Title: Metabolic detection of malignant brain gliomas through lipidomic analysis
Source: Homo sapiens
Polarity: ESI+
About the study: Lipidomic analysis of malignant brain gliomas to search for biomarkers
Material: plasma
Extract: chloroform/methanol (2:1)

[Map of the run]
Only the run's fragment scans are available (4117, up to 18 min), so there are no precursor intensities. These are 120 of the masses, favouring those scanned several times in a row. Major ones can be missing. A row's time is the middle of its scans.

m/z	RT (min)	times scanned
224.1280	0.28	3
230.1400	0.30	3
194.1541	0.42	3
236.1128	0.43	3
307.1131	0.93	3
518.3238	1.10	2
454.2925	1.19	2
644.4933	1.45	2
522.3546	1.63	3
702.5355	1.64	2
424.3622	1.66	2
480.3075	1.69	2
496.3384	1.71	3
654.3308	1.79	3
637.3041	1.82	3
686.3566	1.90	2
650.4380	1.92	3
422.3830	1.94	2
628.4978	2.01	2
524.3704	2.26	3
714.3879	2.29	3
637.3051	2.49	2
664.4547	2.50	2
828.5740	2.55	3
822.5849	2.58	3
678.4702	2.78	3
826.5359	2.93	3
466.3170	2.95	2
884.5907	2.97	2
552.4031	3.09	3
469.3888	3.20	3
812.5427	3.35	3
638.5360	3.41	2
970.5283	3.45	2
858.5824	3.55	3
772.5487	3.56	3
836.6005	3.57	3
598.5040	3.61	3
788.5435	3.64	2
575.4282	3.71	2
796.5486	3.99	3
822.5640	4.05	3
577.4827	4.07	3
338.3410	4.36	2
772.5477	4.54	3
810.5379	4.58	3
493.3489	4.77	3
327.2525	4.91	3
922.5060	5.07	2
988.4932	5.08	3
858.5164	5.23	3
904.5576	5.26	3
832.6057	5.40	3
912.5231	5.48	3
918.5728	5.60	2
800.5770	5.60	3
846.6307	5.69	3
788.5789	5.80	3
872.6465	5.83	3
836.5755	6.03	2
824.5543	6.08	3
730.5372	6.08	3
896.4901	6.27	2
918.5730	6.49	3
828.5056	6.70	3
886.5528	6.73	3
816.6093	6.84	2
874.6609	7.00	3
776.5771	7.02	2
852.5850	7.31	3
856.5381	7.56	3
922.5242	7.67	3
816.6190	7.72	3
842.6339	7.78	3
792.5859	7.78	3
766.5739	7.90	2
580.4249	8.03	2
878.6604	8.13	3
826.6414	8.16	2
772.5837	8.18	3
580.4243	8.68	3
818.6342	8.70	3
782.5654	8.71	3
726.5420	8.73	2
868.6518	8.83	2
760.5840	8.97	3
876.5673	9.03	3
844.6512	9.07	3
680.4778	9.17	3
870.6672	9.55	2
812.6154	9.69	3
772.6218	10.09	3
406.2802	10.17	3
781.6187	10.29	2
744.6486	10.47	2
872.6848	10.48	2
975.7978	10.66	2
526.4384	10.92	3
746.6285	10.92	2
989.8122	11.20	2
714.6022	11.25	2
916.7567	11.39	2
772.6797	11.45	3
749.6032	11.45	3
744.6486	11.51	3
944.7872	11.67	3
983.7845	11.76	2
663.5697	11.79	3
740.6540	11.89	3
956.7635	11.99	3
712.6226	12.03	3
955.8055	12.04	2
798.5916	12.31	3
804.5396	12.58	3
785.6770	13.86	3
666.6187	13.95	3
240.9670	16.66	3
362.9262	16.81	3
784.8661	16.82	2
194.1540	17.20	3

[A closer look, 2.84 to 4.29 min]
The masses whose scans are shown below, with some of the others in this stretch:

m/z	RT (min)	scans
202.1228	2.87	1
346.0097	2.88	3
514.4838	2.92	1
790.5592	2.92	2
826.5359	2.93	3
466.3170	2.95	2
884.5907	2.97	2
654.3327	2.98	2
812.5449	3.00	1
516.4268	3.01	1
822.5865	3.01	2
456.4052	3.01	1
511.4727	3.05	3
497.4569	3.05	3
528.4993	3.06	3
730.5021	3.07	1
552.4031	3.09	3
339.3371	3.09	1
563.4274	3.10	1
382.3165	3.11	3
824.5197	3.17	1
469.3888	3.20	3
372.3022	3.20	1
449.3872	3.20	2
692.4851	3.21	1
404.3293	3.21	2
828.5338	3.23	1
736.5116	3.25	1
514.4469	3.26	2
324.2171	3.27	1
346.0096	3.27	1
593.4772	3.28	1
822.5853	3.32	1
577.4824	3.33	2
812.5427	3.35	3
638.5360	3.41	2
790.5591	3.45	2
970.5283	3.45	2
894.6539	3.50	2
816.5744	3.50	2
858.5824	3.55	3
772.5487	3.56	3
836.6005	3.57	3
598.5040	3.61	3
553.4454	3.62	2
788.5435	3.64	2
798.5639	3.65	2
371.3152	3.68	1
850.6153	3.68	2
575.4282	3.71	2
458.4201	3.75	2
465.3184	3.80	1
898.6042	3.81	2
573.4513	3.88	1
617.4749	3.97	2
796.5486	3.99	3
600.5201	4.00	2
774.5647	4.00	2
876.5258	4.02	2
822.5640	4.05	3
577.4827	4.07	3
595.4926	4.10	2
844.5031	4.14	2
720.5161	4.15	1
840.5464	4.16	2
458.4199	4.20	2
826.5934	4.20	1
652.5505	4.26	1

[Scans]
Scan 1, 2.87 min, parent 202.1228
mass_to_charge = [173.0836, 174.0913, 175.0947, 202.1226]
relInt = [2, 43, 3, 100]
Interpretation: [M+H]+ of C13H15NO; best candidate, uncertain: 6-ethoxy-2,4-dimethylquinoline, CCOc1ccc2nc(C)cc(C)c2c1. Estimated probability 0.67. Class: Quinolines and derivatives.
Fragment ions: m/z 174.0913 C11H12NO+ (C2H4 lost); m/z 202.1226 precursor
Ranked candidates for C13H15NO [M+H]+: 6-ethoxy-2,4-dimethylquinoline, CCOc1ccc2nc(C)cc(C)c2c1 0.67; none of these 0.33

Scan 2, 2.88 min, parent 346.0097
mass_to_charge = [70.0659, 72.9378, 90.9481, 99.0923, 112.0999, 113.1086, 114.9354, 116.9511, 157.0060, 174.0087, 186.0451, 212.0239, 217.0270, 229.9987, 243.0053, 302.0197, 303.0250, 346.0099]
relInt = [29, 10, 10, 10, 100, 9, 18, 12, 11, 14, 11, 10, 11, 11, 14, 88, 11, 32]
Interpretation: Reads as iron adduct ion (FeC10H14N2O8+). Estimated probability 0.56.

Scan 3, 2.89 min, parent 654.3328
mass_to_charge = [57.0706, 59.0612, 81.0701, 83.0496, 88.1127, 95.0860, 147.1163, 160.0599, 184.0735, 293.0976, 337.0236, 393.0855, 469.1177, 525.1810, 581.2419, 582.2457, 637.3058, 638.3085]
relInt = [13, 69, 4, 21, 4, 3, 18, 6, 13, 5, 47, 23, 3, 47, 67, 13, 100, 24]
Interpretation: [M+NH4]+ of C33H50O8P2; best candidate, uncertain: CC(C)(C)c1ccc(OP2(=O)OCC3(CO2)COP(=O)(Oc2ccc(C(C)(C)C)cc2C(C)(C)C)OC3)c(C(C)(C)C)c1. Estimated probability 0.56.
Fragment ions: m/z 57.0706 C4H9+; m/z 83.0496 C5H7O+; m/z 293.0976 C22H13O+; m/z 337.0236 C11H15O8P2+; m/z 393.0855 C15H23O8P2+; m/z 525.1810 C25H35O8P2+; m/z 581.2419 C29H43O8P2+ (C4H11N lost); m/z 637.3058 C33H51O8P2+ (NH3 lost)
Ranked candidates for C33H50O8P2 [M+NH4]+: CC(C)(C)c1ccc(OP2(=O)OCC3(CO2)COP(=O)(Oc2ccc(C(C)(C)C)cc2C(C)(C)C)OC3)c(C(C)(C)C)c1 0.56; none of these 0.44

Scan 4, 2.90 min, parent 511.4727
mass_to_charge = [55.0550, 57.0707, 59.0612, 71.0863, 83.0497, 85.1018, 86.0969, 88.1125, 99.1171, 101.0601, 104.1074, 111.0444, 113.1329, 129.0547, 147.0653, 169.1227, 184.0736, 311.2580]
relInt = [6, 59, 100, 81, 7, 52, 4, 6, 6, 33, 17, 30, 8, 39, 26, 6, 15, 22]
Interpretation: Composition C32H63O4+; not identified further. Estimated probability 0.98. Class: Fatty Acyls.
Fragment ions: m/z 55.0550 C4H7+; m/z 57.0707 C4H9+; m/z 71.0863 C5H11+; m/z 83.0497 C5H7O+; m/z 85.1018 C6H13+; m/z 99.1171 C7H15+; m/z 101.0601 C5H9O2+; m/z 111.0444 C6H7O2+; m/z 113.1329 C8H17+; m/z 129.0547 C6H9O3+; m/z 147.0653 C6H11O4+; m/z 169.1227 C10H17O2+; m/z 311.2580 C19H35O3+

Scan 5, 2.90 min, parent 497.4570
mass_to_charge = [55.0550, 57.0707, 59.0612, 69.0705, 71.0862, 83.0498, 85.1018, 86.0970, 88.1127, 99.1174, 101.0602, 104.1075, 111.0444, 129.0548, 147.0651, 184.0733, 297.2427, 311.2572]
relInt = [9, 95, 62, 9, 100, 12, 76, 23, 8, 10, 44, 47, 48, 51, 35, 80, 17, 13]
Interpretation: Low-mass fragments fit 104.1075 C5H14NO+, 101.0602 C5H9O2+, 99.1174 C7H15+, 88.1127 C5H14N+, 86.0970 C5H12N+, 85.1018 C6H13+, 83.0498 C5H7O+, 71.0862 C5H11+, 69.0705 C5H9+, 59.0612 C2H7N2+, 57.0707 C4H9+, 55.0550 C4H7+.

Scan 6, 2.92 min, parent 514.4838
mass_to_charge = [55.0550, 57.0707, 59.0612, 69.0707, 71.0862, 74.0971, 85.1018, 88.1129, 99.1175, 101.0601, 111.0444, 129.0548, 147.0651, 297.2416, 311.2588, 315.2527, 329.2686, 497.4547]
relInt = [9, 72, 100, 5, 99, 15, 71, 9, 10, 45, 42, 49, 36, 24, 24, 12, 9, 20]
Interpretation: Likely formula C31H60O4 ([M+NH4]+, ion C31H64NO4+). Estimated probability 0.98. Class: Fatty Acyls.
Fragment ions: m/z 55.0550 C4H7+; m/z 57.0707 C4H9+; m/z 69.0707 C5H9+; m/z 71.0862 C5H11+; m/z 85.1018 C6H13+; m/z 99.1175 C7H15+; m/z 101.0601 C5H9O2+; m/z 111.0444 C6H7O2+; m/z 129.0548 C6H9O3+; m/z 147.0651 C6H11O4+; m/z 315.2527 C18H35O4+; m/z 329.2686 C19H37O4+
Ranked candidates for C31H60O4 [M+NH4]+: 1-O-dodecyl 6-O-tridecyl hexanedioate, CCCCCCCCCCCCCOC(=O)CCCCC(=O)OCCCCCCCCCCCC 0.11; CC(C)CCCCCCCCCCOC(=O)CCCCC(=O)OCCCCCCCCCC(C)C (in silico) 0.04; none of these 0.85

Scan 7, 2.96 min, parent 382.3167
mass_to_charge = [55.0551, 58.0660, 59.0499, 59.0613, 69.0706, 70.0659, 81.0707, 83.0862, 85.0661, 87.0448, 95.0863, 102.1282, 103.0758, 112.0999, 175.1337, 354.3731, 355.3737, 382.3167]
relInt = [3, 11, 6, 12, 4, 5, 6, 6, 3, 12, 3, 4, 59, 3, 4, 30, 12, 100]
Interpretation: Low-mass fragments fit 103.0758 C5H11O2+, 102.1282 C6H16N+, 95.0863 C7H11+, 87.0448 C4H7O2+, 83.0862 C6H11+, 81.0707 C6H9+, 70.0659 C4H8N+, 69.0706 C5H9+, 59.0613 C2H7N2+, 59.0499 C3H7O+, 58.0660 C3H8N+.

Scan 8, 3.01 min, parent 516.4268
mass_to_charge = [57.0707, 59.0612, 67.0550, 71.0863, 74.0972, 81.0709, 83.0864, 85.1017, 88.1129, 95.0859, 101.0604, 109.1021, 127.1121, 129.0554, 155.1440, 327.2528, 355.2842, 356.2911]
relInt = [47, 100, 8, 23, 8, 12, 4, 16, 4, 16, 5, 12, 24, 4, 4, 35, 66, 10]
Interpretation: Composition C29H58NO6+; not identified further. Estimated probability 1.00. Class: Glycerolipids.
Fragment ions: m/z 57.0707 C4H9+; m/z 67.0550 C5H7+; m/z 71.0863 C5H11+; m/z 81.0709 C6H9+; m/z 85.1017 C6H13+; m/z 95.0859 C7H11+; m/z 101.0604 C5H9O2+; m/z 109.1021 C8H13+; m/z 127.1121 C8H15O+; m/z 155.1440 C10H19O+; m/z 327.2528 C19H35O4+; m/z 355.2842 C21H39O4+

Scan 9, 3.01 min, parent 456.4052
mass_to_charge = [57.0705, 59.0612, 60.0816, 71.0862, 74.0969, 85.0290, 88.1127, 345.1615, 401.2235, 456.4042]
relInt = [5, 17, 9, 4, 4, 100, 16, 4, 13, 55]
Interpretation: CAR 20:0, C27H53NO4, [M+H]+; acylcarnitine by its class-specific fragments.
Fragment ions: m/z 57.0705 C4H9+; m/z 60.0816 C3H10N+; m/z 85.0290 C4H5O2+; m/z 88.1127 C5H14N+; m/z 456.4042 precursor

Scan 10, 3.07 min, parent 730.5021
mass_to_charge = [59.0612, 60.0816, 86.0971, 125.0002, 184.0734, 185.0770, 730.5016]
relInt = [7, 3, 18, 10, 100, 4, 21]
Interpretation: Low-mass fragments fit 86.0971 C5H12N+, 59.0612 C2H7N2+.

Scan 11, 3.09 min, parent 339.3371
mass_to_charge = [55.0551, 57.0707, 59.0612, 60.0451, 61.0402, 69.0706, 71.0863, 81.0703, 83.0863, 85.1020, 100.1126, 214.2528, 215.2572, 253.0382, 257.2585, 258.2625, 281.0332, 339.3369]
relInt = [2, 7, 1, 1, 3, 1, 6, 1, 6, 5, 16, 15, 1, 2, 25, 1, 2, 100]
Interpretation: [M+H]+ of C21H42N2O; probably 1-cyclohexyl-3-tetradecylurea, CCCCCCCCCCCCCCNC(=O)NC1CCCCC1 or a near isomer. Estimated probability 0.78. Class: Organic carbonic acids and derivatives.
Fragment ions: m/z 55.0551 C4H7+; m/z 57.0707 C4H9+; m/z 59.0612 C2H7N2+; m/z 69.0706 C5H9+; m/z 71.0863 C5H11+; m/z 83.0863 C6H11+; m/z 85.1020 C6H13+; m/z 100.1126 C6H14N+; m/z 214.2528 C14H32N+; m/z 257.2585 C15H33N2O+ (C6H10 lost); m/z 339.3369 precursor

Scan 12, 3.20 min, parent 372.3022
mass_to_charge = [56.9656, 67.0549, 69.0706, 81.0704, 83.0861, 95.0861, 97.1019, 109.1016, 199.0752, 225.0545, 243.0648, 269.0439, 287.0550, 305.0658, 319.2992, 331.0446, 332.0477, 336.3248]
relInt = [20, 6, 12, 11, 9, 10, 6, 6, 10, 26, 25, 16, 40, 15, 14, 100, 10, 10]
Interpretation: Low-mass fragments fit 109.1016 C8H13+, 97.1019 C7H13+, 95.0861 C7H11+, 83.0861 C6H11+, 81.0704 C6H9+, 69.0706 C5H9+, 67.0549 C5H7+.

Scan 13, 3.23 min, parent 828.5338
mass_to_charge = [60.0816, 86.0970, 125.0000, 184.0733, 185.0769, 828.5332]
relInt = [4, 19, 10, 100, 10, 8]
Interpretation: Ion formula probably C44H79NO11P+. Estimated probability 0.87. Class: Glycerophospholipids.
Fragment ions: m/z 86.0970 C5H12N+; m/z 125.0000 C2H6O4P+; m/z 828.5332 precursor

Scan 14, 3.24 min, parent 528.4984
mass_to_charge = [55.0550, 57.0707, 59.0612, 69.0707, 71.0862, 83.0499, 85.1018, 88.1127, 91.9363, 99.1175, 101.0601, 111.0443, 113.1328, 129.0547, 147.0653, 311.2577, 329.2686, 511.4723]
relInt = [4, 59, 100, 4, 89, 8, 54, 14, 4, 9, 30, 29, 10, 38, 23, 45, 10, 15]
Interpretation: Likely formula C32H62O4 ([M+NH4]+, ion C32H66NO4+). Estimated probability 0.90. Class: Fatty Acyls.
Fragment ions: m/z 55.0550 C4H7+; m/z 57.0707 C4H9+; m/z 69.0707 C5H9+; m/z 71.0862 C5H11+; m/z 83.0499 C5H7O+; m/z 85.1018 C6H13+; m/z 99.1175 C7H15+; m/z 101.0601 C5H9O2+; m/z 111.0443 C6H7O2+; m/z 113.1328 C8H17+; m/z 129.0547 C6H9O3+; m/z 147.0653 C6H11O4+; m/z 329.2686 C19H37O4+; m/z 511.4723 C32H63O4+ (NH3 lost)
Ranked candidates for C32H62O4 [M+NH4]+: bis(11-methyldodecyl) hexanedioate, CC(C)CCCCCCCCCCOC(=O)CCCCC(=O)OCCCCCCCCCCC(C)C 0.16; ditridecyl hexanedioate, CCCCCCCCCCCCCOC(=O)CCCCC(=O)OCCCCCCCCCCCCC 0.12; none of these 0.72

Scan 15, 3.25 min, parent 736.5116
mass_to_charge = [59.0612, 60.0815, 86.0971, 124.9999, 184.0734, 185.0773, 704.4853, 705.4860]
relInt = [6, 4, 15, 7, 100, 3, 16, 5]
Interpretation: Tentatively the lipid PC 30:1;O2 (C38H74NO10P, [M+H]+). Estimated probability 0.80.
Fragment ions: m/z 86.0971 C5H12N+; m/z 124.9999 C2H6O4P+; m/z 704.4853 C37H71NO9P+ (CH4O lost)

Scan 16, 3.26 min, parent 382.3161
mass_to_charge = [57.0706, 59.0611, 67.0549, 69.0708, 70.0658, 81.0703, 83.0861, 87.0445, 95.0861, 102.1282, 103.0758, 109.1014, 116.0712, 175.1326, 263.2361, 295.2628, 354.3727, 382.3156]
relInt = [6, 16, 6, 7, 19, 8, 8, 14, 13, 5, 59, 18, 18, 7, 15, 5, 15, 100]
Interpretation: Low-mass fragments fit 116.0712 C5H10NO2+, 109.1014 C8H13+, 103.0758 C5H11O2+, 102.1282 C6H16N+, 95.0861 C7H11+, 87.0445 C4H7O2+, 83.0861 C6H11+, 81.0703 C6H9+, 70.0658 C4H8N+, 69.0708 C5H9+, 67.0549 C5H7+, 59.0611 C2H7N2+, 57.0706 C4H9+.

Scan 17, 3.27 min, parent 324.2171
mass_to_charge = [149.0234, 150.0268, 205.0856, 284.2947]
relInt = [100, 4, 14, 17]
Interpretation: [M+NH4]+ of C18H26O4; a weak lead is 2-O-(3-methylbutyl) 1-O-pentyl benzene-1,2-dicarboxylate, CCCCCOC(=O)c1ccccc1C(=O)OCCC(C)C or something close to it. Estimated probability 0.50. Class: Benzene and substituted derivatives.
Fragment ions: m/z 149.0234 C8H5O3+

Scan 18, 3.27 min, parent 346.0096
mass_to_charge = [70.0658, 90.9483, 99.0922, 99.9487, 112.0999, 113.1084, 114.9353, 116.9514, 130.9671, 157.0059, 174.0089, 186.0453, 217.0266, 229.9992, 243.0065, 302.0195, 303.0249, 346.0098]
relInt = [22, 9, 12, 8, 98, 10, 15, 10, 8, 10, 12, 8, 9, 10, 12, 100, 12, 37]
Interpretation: Reads as iron adduct ion (FeC10H14N2O8+). Estimated probability 0.72.

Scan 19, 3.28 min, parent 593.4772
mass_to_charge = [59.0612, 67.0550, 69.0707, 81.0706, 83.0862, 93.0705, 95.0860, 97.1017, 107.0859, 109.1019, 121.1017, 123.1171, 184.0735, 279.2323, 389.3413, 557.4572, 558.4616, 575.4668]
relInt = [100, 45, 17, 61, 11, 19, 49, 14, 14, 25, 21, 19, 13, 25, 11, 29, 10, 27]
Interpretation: Ion formula probably C36H65O6+. Another ion of the same compound would help confirm this. Estimated probability 0.84.
Fragment ions: m/z 67.0550 C5H7+; m/z 69.0707 C5H9+; m/z 81.0706 C6H9+; m/z 83.0862 C6H11+; m/z 93.0705 C7H9+; m/z 95.0860 C7H11+; m/z 97.1017 C7H13+; m/z 107.0859 C8H11+; m/z 109.1019 C8H13+; m/z 121.1017 C9H13+; m/z 123.1171 C9H15+; m/z 279.2323 C18H31O2+; m/z 389.3413 C26H45O2+; m/z 557.4572 C36H61O4+ (2 H2O lost); m/z 575.4668 C36H63O5+ (H2O lost)

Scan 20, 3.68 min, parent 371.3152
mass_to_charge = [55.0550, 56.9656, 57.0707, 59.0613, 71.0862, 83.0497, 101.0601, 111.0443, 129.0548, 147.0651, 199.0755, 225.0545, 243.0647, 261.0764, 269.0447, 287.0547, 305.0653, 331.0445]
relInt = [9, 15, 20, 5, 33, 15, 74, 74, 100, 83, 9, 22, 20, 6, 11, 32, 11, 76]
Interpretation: [M+H]+ of C22H42O4; probably Di(2-ethylhexyl) adipate, CCCCC(CC)COC(=O)CCCCC(=O)OCC(CC)CCCC or a near isomer. Estimated probability 0.89. Class: Fatty Acyls.
Fragment ions: m/z 55.0550 C4H7+; m/z 57.0707 C4H9+; m/z 71.0862 C5H11+; m/z 83.0497 C5H7O+; m/z 101.0601 C5H9O2+; m/z 111.0443 C6H7O2+; m/z 129.0548 C6H9O3+; m/z 147.0651 C6H11O4+
Ranked candidates for C22H42O4 [M+H]+: Di(2-ethylhexyl) adipate, CCCCC(CC)COC(=O)CCCCC(=O)OCC(CC)CCCC 0.42; none of these 0.58

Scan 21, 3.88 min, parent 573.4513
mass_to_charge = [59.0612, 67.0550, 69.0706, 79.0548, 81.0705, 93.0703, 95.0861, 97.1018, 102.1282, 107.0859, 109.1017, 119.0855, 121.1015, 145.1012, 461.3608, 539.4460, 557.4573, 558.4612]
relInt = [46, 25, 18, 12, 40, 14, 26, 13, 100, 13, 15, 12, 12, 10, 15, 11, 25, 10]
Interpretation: Low-mass fragments fit 145.1012 C11H13+, 121.1015 C9H13+, 119.0855 C9H11+, 109.1017 C8H13+, 107.0859 C8H11+, 102.1282 C6H16N+, 97.1018 C7H13+, 95.0861 C7H11+, 93.0703 C7H9+, 81.0705 C6H9+, 79.0548 C6H7+, 69.0706 C5H9+, 67.0550 C5H7+, 59.0612 C2H7N2+.

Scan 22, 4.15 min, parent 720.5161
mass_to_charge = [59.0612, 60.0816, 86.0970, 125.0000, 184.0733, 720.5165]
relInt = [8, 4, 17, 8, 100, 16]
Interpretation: Low-mass fragments fit 86.0970 C5H12N+, 59.0612 C2H7N2+.

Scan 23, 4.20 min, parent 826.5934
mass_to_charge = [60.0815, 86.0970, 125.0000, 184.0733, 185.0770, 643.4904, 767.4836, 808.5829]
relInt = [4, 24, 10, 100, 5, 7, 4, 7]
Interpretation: Likely formula C46H84NO9P ([M+H]+, ion C46H85NO9P+). Estimated probability 0.86. Class: Glycerophospholipids.
Fragment ions: m/z 60.0815 C3H10N+; m/z 86.0970 C5H12N+; m/z 125.0000 C2H6O4P+; m/z 643.4904 C33H72O9P+

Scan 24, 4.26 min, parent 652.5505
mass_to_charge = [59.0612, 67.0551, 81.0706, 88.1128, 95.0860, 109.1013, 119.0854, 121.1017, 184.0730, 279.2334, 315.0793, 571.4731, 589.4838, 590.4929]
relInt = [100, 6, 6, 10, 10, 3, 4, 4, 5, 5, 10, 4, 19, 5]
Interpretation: Ion formula probably C39H74NO6+. Much of the strong signal is not assigned to this ion.

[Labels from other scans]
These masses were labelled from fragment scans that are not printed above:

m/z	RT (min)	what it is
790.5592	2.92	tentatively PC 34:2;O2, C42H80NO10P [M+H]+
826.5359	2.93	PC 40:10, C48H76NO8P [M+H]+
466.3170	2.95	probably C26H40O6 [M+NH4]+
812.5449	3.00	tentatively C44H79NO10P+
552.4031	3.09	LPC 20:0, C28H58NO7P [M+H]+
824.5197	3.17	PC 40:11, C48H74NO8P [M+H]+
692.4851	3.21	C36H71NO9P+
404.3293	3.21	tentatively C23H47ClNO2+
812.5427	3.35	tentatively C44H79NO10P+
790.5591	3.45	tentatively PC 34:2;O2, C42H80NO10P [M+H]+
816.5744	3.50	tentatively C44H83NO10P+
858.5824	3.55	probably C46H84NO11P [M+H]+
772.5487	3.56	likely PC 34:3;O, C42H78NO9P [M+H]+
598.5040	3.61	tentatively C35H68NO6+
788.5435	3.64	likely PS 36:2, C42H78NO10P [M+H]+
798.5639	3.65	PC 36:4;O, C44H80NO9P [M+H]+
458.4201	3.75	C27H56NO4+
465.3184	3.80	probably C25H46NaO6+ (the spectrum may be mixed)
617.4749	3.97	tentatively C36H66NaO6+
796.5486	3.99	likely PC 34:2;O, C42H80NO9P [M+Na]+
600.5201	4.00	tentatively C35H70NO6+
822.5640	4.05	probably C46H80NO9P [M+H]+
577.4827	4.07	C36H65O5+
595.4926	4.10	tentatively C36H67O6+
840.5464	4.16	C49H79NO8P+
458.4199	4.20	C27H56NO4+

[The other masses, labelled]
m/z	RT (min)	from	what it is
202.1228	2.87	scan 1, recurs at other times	tentatively 6-ethoxy-2,4-dimethylquinoline, C13H15NO [M+H]+ (perhaps background, or a peak's tail)
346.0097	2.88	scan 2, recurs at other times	probably an iron adduct ion (perhaps background, or a peak's tail)
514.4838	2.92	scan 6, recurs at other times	probably C31H60O4 [M+NH4]+ (perhaps background, or a peak's tail)
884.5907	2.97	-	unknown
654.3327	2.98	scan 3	tentatively CC(C)(C)c1ccc(OP2(=O)OCC3(CO2)COP(=O)(Oc2ccc(C(C)(C)C)cc2C(C)(C)C)OC3)c(C(C)(C)C)c1, C33H50O8P2 [M+NH4]+, usually a lab contaminant
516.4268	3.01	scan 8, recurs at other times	C29H58NO6+ (perhaps background, or a peak's tail)
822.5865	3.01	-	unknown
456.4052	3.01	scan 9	CAR 20:0, C27H53NO4 [M+H]+
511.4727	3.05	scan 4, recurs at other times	C32H63O4+ (perhaps background, or a peak's tail)
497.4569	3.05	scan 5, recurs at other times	unknown (perhaps background, or a peak's tail)
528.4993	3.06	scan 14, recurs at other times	probably C32H62O4 [M+NH4]+ (perhaps background, or a peak's tail)
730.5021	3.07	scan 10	unknown
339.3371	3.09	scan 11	likely 1-cyclohexyl-3-tetradecylurea or an isomer, C21H42N2O [M+H]+, usually a lab contaminant
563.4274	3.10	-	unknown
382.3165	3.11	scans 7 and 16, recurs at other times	unknown (perhaps background, or a peak's tail)
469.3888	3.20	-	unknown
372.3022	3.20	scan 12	unknown
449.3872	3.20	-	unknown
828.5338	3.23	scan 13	tentatively C44H79NO11P+
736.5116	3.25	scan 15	tentatively PC 30:1;O2, C38H74NO10P [M+H]+
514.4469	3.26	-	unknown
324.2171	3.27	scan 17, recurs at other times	tentatively 2-O-(3-methylbutyl) 1-O-pentyl benzene-1,2-dicarboxylate or an isomer, C18H26O4 [M+NH4]+, usually a lab contaminant (perhaps background, or a peak's tail)
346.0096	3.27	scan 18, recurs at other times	probably an iron adduct ion (perhaps background, or a peak's tail)
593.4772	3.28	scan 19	tentatively C36H65O6+
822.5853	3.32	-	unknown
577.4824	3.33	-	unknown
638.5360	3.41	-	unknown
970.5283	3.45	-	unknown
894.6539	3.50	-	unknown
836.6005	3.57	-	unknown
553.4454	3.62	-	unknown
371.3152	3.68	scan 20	likely Di(2-ethylhexyl) adipate or an isomer, C22H42O4 [M+H]+, usually a lab contaminant
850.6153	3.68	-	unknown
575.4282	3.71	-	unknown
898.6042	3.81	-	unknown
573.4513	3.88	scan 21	unknown
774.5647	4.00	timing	probably [M+H]+ of the molecule that gives 796.5486 (likely PC 34:2;O)
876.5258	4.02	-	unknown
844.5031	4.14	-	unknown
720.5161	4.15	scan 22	unknown
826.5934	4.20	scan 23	probably C46H84NO9P [M+H]+
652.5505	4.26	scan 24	tentatively C39H74NO6+ (the spectrum may be mixed)

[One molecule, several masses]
- At 3.99 min, 2 masses probably come from one molecule, likely PC 34:2;O (C42H80NO9P): 796.5486 [M+Na]+ and 774.5647 [M+H]+.